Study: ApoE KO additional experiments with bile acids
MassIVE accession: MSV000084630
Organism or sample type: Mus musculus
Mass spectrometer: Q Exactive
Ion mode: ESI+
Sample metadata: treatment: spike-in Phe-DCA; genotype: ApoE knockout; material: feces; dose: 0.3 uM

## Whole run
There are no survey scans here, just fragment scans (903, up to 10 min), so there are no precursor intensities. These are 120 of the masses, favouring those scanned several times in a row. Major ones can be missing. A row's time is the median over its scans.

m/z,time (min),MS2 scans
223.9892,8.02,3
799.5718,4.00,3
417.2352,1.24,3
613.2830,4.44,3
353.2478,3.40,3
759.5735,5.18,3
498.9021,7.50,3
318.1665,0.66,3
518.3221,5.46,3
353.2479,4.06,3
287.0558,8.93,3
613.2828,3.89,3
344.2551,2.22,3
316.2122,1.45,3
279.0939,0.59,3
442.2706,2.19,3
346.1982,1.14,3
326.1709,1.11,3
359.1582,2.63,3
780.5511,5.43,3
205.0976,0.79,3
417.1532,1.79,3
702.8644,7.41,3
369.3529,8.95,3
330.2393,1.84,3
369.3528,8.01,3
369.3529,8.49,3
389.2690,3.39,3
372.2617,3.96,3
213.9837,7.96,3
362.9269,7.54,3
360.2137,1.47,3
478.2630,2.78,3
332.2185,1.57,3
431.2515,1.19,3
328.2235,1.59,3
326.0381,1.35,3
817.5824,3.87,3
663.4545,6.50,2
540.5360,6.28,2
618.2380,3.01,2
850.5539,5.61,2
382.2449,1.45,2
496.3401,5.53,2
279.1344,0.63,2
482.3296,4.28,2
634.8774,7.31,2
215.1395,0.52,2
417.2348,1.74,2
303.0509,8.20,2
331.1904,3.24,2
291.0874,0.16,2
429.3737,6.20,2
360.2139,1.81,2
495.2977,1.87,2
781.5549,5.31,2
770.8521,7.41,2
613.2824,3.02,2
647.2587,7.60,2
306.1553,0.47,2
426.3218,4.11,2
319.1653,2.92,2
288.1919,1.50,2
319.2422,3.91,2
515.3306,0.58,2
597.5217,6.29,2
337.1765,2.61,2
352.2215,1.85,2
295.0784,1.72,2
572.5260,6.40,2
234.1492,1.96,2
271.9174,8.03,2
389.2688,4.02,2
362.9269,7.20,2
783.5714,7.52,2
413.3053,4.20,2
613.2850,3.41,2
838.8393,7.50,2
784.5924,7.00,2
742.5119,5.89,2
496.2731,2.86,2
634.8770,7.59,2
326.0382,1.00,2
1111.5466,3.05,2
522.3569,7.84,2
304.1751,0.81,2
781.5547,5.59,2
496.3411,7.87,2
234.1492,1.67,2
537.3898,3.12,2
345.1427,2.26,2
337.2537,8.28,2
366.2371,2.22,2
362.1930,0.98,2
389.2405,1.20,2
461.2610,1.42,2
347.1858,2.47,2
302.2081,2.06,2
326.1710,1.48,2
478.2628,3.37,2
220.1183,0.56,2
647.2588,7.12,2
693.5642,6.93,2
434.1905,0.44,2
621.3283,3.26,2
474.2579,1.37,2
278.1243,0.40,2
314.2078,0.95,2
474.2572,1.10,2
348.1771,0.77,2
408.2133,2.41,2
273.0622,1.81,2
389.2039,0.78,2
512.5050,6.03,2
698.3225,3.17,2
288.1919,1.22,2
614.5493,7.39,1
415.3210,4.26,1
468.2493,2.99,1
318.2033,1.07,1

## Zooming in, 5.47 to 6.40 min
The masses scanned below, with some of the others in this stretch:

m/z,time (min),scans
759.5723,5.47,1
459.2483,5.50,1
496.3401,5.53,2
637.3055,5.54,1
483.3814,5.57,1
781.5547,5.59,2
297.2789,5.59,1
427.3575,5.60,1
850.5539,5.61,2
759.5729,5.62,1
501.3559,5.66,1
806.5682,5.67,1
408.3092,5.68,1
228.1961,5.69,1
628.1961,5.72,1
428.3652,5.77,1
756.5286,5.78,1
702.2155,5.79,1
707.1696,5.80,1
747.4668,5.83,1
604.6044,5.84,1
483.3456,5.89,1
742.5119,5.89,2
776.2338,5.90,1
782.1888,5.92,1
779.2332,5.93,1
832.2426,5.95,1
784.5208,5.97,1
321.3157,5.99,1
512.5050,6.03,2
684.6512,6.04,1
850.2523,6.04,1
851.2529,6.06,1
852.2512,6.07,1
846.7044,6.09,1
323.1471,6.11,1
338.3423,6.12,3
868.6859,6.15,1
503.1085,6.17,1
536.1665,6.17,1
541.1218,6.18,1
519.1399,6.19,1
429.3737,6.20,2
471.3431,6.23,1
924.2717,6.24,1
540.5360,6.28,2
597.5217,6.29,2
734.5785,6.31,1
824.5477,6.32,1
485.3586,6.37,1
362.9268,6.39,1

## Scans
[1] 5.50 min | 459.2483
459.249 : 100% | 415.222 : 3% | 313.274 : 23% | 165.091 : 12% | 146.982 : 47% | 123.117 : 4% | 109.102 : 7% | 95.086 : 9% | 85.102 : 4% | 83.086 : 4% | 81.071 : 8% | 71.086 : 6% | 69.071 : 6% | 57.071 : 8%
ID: Peaks explained: 313.274 C19H37O3+, 165.091 C10H13O2+, 146.982 C2H5NaO4P+, 95.086 C7H11+. Ion formula probably C21H41NaO7P+. Estimated probability 0.59. Likely class: Glycerophospholipids.
Candidates for C21H41O7P [M+Na]+, with the chance of each:
  CCCCCCCCCCCCCCCC(=O)OCC(O)COP1(=O)OCCO1 (in silico), p=0.12
  something else, p=0.88

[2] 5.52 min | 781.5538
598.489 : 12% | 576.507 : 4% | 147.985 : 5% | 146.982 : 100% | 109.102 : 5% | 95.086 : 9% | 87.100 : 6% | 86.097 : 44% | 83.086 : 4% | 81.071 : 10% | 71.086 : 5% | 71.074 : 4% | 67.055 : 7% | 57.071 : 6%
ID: Fragments with one fitting formula: 95.086 C7H11+, 86.097 C5H12N+, 81.071 C6H9+, 67.055 C5H7+.

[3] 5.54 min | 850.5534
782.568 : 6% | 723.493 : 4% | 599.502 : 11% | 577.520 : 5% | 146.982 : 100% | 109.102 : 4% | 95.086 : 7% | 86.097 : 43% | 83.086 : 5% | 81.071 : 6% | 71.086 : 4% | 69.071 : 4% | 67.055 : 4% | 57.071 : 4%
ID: Fragments with one fitting formula: 95.086 C7H11+, 86.097 C5H12N+, 81.071 C6H9+.

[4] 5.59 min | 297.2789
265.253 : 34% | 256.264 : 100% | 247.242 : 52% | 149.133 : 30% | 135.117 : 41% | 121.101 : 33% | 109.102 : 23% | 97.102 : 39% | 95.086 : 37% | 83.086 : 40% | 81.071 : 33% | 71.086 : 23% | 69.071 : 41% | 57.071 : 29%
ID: Assigned ions: 247.242 C18H31+, 135.117 C10H15+, 97.102 C7H13+, 95.086 C7H11+, 83.086 C6H11+, 69.071 C5H9+. The ion is C19H37O2+. Estimated probability 1.00. Likely class: Fatty Acyls.

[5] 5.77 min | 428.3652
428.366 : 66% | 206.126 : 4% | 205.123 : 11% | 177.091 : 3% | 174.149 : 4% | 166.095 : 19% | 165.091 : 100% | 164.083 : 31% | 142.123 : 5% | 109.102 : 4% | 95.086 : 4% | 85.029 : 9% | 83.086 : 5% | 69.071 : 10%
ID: Fragments with one fitting formula: 142.123 C8H16NO+, 85.029 C4H5O2+, 69.071 C5H9+.

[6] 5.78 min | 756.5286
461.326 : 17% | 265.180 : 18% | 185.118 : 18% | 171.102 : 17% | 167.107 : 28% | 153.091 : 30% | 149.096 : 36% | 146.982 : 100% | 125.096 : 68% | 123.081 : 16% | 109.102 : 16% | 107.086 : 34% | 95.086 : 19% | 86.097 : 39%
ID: The ion is C41H74NO11+. This scan alone may not settle the call. Estimated probability 0.91.

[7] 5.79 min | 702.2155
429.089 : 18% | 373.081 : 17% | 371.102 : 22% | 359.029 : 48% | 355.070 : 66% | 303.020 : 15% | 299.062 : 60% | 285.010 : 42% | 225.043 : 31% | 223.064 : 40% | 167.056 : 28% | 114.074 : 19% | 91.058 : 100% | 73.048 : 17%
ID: Likely siloxane background ion. Estimated probability 0.95.

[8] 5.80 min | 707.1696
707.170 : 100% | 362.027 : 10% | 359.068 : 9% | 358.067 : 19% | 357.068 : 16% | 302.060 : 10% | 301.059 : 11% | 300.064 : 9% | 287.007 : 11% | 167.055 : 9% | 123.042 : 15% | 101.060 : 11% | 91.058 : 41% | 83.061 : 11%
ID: Fragments with one fitting formula: 101.060 C5H9O2+, 83.061 C4H7N2+.

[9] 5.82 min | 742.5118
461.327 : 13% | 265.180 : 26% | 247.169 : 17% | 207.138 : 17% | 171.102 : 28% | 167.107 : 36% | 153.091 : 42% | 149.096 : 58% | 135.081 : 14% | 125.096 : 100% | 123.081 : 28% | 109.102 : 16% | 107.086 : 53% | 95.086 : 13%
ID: Peaks explained: 149.096 C10H13O+, 125.096 C8H13O+, 107.086 C8H11+. [M+NH4]+ of C40H68O11; best candidate, uncertain: Nigericin, COC1CC(CC2CCC(C)C(C(C)C(=O)O)O2)OC2(OC(C)(C3CCC(C)(C4OC(C5OC(O)(CO)C(C)CC5C)CC4C)O3)CC2C)C1C. Estimated probability 0.52.
Candidates for C40H68O11 [M+NH4]+, with the chance of each:
  Nigericin, COC1CC(CC2CCC(C)C(C(C)C(=O)O)O2)OC2(OC(C)(C3CCC(C)(C4OC(C5OC(O)(CO)C(C)CC5C)CC4C)O3)CC2C)C1C, p=0.52
  Abierixin, COC1CC(CC(O)CCC(C)C=C(C)C(=O)O)OC2(OC(C)(C3CCC(C)(C4OC(C5OC(O)(CO)C(C)CC5C)CC4C)O3)CC2C)C1C, p=0.12
  CC1CC(C)C(O)(CO)OC1C1CC(C)C(C2(C)CCC(C3(C)CC(C)C4(OC(CC5CCC(C)C(C(C)C(=O)O)O5)CC(CO)C4C)O3)O2)O1, p=0.04
  something else, p=0.32

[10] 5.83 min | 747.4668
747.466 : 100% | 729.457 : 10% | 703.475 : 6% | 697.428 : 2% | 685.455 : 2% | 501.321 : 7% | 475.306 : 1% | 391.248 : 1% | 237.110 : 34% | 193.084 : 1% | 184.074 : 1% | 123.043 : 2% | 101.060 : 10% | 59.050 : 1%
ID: Elutes with scan 9, and together they fit one molecule, C40H68O11, as [M+NH4]+ there and [M+Na]+ here. Peaks explained: 729.457 C40H66NaO10+, 237.110 C11H18NaO4+, 101.060 C5H9O2+. Nigericin, COC1CC(CC2CCC(C)C(C(C)C(=O)O)O2)OC2(OC(C)(C3CCC(C)(C4OC(C5OC(O)(CO)C(C)CC5C)CC4C)O3)CC2C)C1C or a close isomer (C40H68O11, [M+Na]+). Estimated probability 0.95.
Candidates for C40H68O11 [M+Na]+, with the chance of each:
  Nigericin, COC1CC(CC2CCC(C)C(C(C)C(=O)O)O2)OC2(OC(C)(C3CCC(C)(C4OC(C5OC(O)(CO)C(C)CC5C)CC4C)O3)CC2C)C1C, p=0.45
  Abierixin, COC1CC(CC(O)CCC(C)C=C(C)C(=O)O)OC2(OC(C)(C3CCC(C)(C4OC(C5OC(O)(CO)C(C)CC5C)CC4C)O3)CC2C)C1C, p=0.10
  COC1CC(CC2CCC(C)C(C(C)C(=O)O)O2)OC2(OC(C)(C3CCC(C)(C4OC(C5OC(O)(O)C(C)(O)CC5C)CC4C)C3)CC2C)C1C (in silico), p=0.04
  something else, p=0.41

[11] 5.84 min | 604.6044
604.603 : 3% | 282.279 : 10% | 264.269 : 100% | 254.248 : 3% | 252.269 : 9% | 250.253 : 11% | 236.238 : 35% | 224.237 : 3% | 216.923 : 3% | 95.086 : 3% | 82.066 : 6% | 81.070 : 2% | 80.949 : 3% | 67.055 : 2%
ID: Assigned product ions: 264.269 C18H34N+, 250.253 C17H32N+, 236.238 C16H30N+. [M+H-H2O]+ of Cer 40:1;O2, C40H79NO3 (rule-based lipid annotation).

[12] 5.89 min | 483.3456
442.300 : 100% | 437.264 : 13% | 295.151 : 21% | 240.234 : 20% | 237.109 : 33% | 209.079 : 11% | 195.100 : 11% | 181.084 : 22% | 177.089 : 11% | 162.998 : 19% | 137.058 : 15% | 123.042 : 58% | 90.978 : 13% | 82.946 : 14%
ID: Unassigned.

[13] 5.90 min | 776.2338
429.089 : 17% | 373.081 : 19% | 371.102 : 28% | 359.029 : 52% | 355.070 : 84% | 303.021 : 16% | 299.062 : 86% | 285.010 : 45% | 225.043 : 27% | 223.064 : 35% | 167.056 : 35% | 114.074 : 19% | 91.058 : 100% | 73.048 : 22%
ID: Likely siloxane background ion. Estimated probability 0.95.

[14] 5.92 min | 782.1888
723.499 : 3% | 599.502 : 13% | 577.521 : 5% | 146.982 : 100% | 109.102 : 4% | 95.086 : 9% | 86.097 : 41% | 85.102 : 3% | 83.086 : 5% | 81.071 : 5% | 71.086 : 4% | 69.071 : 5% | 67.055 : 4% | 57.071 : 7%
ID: Fragments with one fitting formula: 95.086 C7H11+, 86.097 C5H12N+, 83.086 C6H11+, 81.071 C6H9+, 69.071 C5H9+.

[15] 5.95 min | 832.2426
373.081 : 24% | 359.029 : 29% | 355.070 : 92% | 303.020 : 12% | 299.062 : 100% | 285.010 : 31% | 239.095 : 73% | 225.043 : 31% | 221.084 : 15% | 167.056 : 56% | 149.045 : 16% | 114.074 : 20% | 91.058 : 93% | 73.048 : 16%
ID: Likely siloxane background ion. Estimated probability 0.95.

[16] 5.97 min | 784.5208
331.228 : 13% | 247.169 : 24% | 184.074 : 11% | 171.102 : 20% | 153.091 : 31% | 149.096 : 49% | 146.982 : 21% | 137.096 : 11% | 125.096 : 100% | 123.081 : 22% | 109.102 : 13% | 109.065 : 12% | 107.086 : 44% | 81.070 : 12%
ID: Peaks explained: 149.096 C10H13O+, 125.096 C8H13O+, 107.086 C8H11+. Tentatively COC1CC(CC2CCC(C)C(C(C)C(=O)O)O2)OC2(OC(C)(C3CCC(C)(C4OC(C5OC(O)(COC(C)=O)C(C)CC5C)CC4C)O3)CC2C)C1C or a related isomer (C42H70O12, [M+NH4]+). Estimated probability 0.52.
Candidates for C42H70O12 [M+NH4]+, with the chance of each:
  COC1CC(CC2CCC(C)C(C(C)C(=O)O)O2)OC2(OC(C)(C3CCC(C)(C4OC(C5OC(O)(COC(C)=O)C(C)CC5C)CC4C)O3)CC2C)C1C, p=0.39
  something else, p=0.61

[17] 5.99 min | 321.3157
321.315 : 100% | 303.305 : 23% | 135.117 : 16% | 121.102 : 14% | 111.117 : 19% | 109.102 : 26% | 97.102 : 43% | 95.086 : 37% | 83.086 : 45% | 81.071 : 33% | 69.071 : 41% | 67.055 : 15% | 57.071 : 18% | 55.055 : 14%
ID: Peaks explained: 109.102 C8H13+, 97.102 C7H13+, 95.086 C7H11+, 83.086 C6H11+, 81.071 C6H9+, 69.071 C5H9+. The ion is C22H41O+. Estimated probability 1.00.

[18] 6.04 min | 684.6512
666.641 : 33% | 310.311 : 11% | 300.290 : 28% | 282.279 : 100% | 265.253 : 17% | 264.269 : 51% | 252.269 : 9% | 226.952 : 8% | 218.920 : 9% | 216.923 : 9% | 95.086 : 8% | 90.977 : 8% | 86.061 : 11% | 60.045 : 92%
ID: Assigned ions: 666.641 C42H84NO4+, 282.279 C18H36NO+, 264.269 C18H34N+, 60.045 C2H6NO+. C42H86NO5+; most likely C42H85NO5 as [M+H]+. No structure assigned. Estimated probability 0.97.

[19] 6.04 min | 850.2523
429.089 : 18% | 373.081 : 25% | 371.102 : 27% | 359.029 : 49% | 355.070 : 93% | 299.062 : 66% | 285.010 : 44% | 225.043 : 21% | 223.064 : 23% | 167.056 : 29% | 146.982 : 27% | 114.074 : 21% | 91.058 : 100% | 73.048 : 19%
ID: Likely siloxane background ion. Estimated probability 0.95.

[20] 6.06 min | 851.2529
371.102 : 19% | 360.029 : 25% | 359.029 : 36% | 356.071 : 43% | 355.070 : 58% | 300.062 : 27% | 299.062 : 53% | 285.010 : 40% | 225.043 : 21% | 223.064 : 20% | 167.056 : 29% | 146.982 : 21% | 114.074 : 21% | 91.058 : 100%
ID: Likely siloxane background ion. Estimated probability 0.95.

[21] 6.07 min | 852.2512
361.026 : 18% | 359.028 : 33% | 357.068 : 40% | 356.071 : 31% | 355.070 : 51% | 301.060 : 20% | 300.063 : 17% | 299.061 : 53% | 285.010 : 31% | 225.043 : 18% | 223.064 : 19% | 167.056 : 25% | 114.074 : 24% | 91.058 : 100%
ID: Likely siloxane background ion. Estimated probability 0.95.

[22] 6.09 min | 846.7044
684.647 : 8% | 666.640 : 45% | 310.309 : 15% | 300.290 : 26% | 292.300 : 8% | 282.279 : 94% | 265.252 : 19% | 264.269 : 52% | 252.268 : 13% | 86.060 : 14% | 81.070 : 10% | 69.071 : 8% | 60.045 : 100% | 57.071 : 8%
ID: Peaks explained: 666.640 C42H84NO4+, 282.279 C18H36NO+, 264.269 C18H34N+, 60.045 C2H6NO+. C48H96NO10+; most likely C48H95NO10 as [M+H]+. No structure assigned. Estimated probability 0.95.

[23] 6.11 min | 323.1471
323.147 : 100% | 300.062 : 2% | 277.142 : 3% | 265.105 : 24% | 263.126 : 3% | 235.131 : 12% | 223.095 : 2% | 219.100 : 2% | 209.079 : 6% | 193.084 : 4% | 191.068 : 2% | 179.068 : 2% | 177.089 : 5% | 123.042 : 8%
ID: Assigned ions: 265.105 C12H18NaO5+, 235.131 C12H20NaO3+, 123.042 C5H8NaO2+. C15H24NaO6+; most likely C15H24O6 as [M+Na]+. No structure assigned. Estimated probability 0.88.

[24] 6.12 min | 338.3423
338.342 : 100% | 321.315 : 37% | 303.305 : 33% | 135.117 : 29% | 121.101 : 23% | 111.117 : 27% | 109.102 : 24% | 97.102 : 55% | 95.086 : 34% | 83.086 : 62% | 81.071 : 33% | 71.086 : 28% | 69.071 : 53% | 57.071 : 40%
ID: Assigned product ions: 321.315 C22H41O+, 97.102 C7H13+, 95.086 C7H11+, 83.086 C6H11+, 69.071 C5H9+, 57.071 C4H9+. C22H44NO+; most likely C22H43NO as [M+H]+. No structure assigned. Estimated probability 0.95. Likely class: Fatty Acyls.

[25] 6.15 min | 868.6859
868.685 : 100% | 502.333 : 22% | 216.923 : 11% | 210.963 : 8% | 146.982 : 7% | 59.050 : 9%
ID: Comes out with scan 22, and the two masses fit one molecule, C48H95NO10, as [M+H]+ there and [M+Na]+ here. That would make the ion C48H95NNaO10+.

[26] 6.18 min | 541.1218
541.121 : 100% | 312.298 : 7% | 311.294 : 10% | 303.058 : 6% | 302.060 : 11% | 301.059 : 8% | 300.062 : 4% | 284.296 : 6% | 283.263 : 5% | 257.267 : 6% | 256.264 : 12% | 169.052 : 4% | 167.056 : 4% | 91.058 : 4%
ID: No confident match or formula.

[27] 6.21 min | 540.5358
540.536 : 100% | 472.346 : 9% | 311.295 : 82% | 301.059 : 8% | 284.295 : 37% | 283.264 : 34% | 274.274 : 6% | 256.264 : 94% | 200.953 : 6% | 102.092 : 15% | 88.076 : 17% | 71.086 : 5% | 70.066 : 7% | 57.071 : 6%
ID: Fragments: 311.295 C20H39O2+, 284.295 C18H38NO+, 256.264 C16H34NO+. The ion is C34H70NO3+. Estimated probability 0.99.

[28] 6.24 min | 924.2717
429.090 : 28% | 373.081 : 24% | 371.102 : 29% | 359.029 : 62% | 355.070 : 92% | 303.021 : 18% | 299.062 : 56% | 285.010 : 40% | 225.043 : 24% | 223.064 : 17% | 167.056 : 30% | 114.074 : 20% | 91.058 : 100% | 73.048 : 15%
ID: Likely siloxane background ion. Estimated probability 0.95.

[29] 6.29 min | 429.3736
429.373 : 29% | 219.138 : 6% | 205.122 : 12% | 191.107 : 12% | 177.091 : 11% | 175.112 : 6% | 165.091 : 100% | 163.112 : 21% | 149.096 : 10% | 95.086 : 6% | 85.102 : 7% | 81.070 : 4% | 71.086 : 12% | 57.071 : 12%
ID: Fragment formulas: 165.091 C10H13O2+, 163.112 C11H15O+, 57.071 C4H9+. The ion is C29H49O2+. Estimated probability 0.99. Likely class: Prenol lipids.

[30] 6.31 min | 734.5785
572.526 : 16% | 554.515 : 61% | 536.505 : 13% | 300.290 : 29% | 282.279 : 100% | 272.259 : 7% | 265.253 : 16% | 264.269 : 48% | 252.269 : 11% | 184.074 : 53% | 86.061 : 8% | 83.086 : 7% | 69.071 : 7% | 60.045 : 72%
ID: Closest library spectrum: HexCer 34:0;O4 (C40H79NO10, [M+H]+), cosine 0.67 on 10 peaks; too weak to name it. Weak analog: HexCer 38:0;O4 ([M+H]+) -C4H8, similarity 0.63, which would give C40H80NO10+. Formula candidates: C40H80NO10+, score 0.84. Assuming C40H80NO10+: fragments: 282.279 C18H36NO+, 60.045 C2H6NO+. Neutral losses: C6H10O5 to 572.526, C6H12O6 to 554.515.

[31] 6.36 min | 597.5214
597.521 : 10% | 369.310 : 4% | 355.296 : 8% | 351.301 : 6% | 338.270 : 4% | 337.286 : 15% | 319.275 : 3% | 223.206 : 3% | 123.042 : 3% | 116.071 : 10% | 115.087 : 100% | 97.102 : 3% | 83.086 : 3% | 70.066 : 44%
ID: C35H69N2O5+; most likely C35H68N2O5 as [M+H]+. No structure assigned. Estimated probability 0.99. Likely class: Carboxylic acids and derivatives.
Candidates for C35H68N2O5 [M+H]+, with the chance of each:
  CCCCCCCCCCCCC(CC(=O)NC(CCCN)C(=O)O)OC(=O)CCCCCCCCCCCC(C)C (in silico), p=0.10
  CC(C)CCCCCCCCCCCC(=O)OC(CCCCCCCCCC(C)C)CC(=O)NC(CCCN)C(=O)O (in silico), p=0.05
  CCCCCCCCCCCCCCC(=O)OC(CCCCCCC)CCCCCCC(=O)NC(CCCN)C(=O)O, p=0.03
  5-amino-2-(9-undecanoyloxynonadecanoylamino)pentanoic acid, CCCCCCCCCCC(=O)OC(CCCCCCCCCC)CCCCCCCC(=O)NC(CCCN)C(=O)O, p=0.03
  something else, p=0.79

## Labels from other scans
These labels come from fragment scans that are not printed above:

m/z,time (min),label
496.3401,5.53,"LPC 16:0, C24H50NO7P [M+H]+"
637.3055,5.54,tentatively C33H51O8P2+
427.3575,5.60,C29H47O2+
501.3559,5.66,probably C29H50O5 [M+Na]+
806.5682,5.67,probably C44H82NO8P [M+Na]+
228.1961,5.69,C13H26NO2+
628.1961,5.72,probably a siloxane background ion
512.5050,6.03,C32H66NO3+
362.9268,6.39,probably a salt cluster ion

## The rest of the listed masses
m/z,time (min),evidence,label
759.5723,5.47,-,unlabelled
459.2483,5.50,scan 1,tentatively C21H41NaO7P+
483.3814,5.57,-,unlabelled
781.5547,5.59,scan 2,unlabelled
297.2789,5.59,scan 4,C19H37O2+
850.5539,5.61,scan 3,unlabelled
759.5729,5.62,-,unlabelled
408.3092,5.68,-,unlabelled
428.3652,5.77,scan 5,unlabelled
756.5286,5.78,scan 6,probably C41H74NO11+
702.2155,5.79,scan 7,probably a siloxane background ion
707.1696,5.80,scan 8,unlabelled
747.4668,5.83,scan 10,"Nigericin or an isomer, C40H68O11 [M+Na]+"
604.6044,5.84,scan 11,"Cer 40:1;O2, C40H79NO3 [M+H-H2O]+"
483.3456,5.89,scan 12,unlabelled
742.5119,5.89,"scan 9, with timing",probably [M+NH4]+ of the molecule that gives 747.4668 (Nigericin or an isomer)
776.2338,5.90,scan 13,probably a siloxane background ion
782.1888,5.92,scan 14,unlabelled
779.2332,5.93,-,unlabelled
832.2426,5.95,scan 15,probably a siloxane background ion
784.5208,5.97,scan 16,"tentatively COC1CC(CC2CCC(C)C(C(C)C(=O)O)O2)OC2(OC(C)(C3CCC(C)(C4OC(C5OC(O)(COC(C)=O)C(C)CC5C)CC4C)O3)CC2C)C1C or an isomer, C42H70O12 [M+NH4]+"
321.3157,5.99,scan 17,C22H41O+
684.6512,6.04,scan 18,probably C42H85NO5 [M+H]+
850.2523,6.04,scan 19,probably a siloxane background ion
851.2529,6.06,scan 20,probably a siloxane background ion
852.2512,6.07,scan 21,probably a siloxane background ion
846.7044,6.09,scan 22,probably C48H95NO10 [M+H]+
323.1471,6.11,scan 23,probably C15H24O6 [M+Na]+
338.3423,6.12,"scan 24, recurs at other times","probably C22H43NO [M+H]+ (perhaps background, or a peak's tail)"
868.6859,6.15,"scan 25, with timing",probably [M+Na]+ of the molecule that gives 846.7044 (C48H95NO10)
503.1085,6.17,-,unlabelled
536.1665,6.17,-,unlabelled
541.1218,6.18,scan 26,unlabelled
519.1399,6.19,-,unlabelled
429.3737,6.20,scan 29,C29H49O2+
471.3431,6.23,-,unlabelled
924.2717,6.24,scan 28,probably a siloxane background ion
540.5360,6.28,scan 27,C34H70NO3+
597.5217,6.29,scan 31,probably C35H68N2O5 [M+H]+
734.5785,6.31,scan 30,unlabelled
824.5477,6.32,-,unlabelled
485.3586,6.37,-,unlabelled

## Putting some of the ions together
- At 5.83 min, 2 masses probably come from one molecule, Nigericin or an isomer (C40H68O11): 747.4668 [M+Na]+ and 742.5119 [M+NH4]+.
- At 6.09 min, 2 masses probably come from one molecule, C48H95NO10: 846.7044 [M+H]+ and 868.6859 [M+Na]+.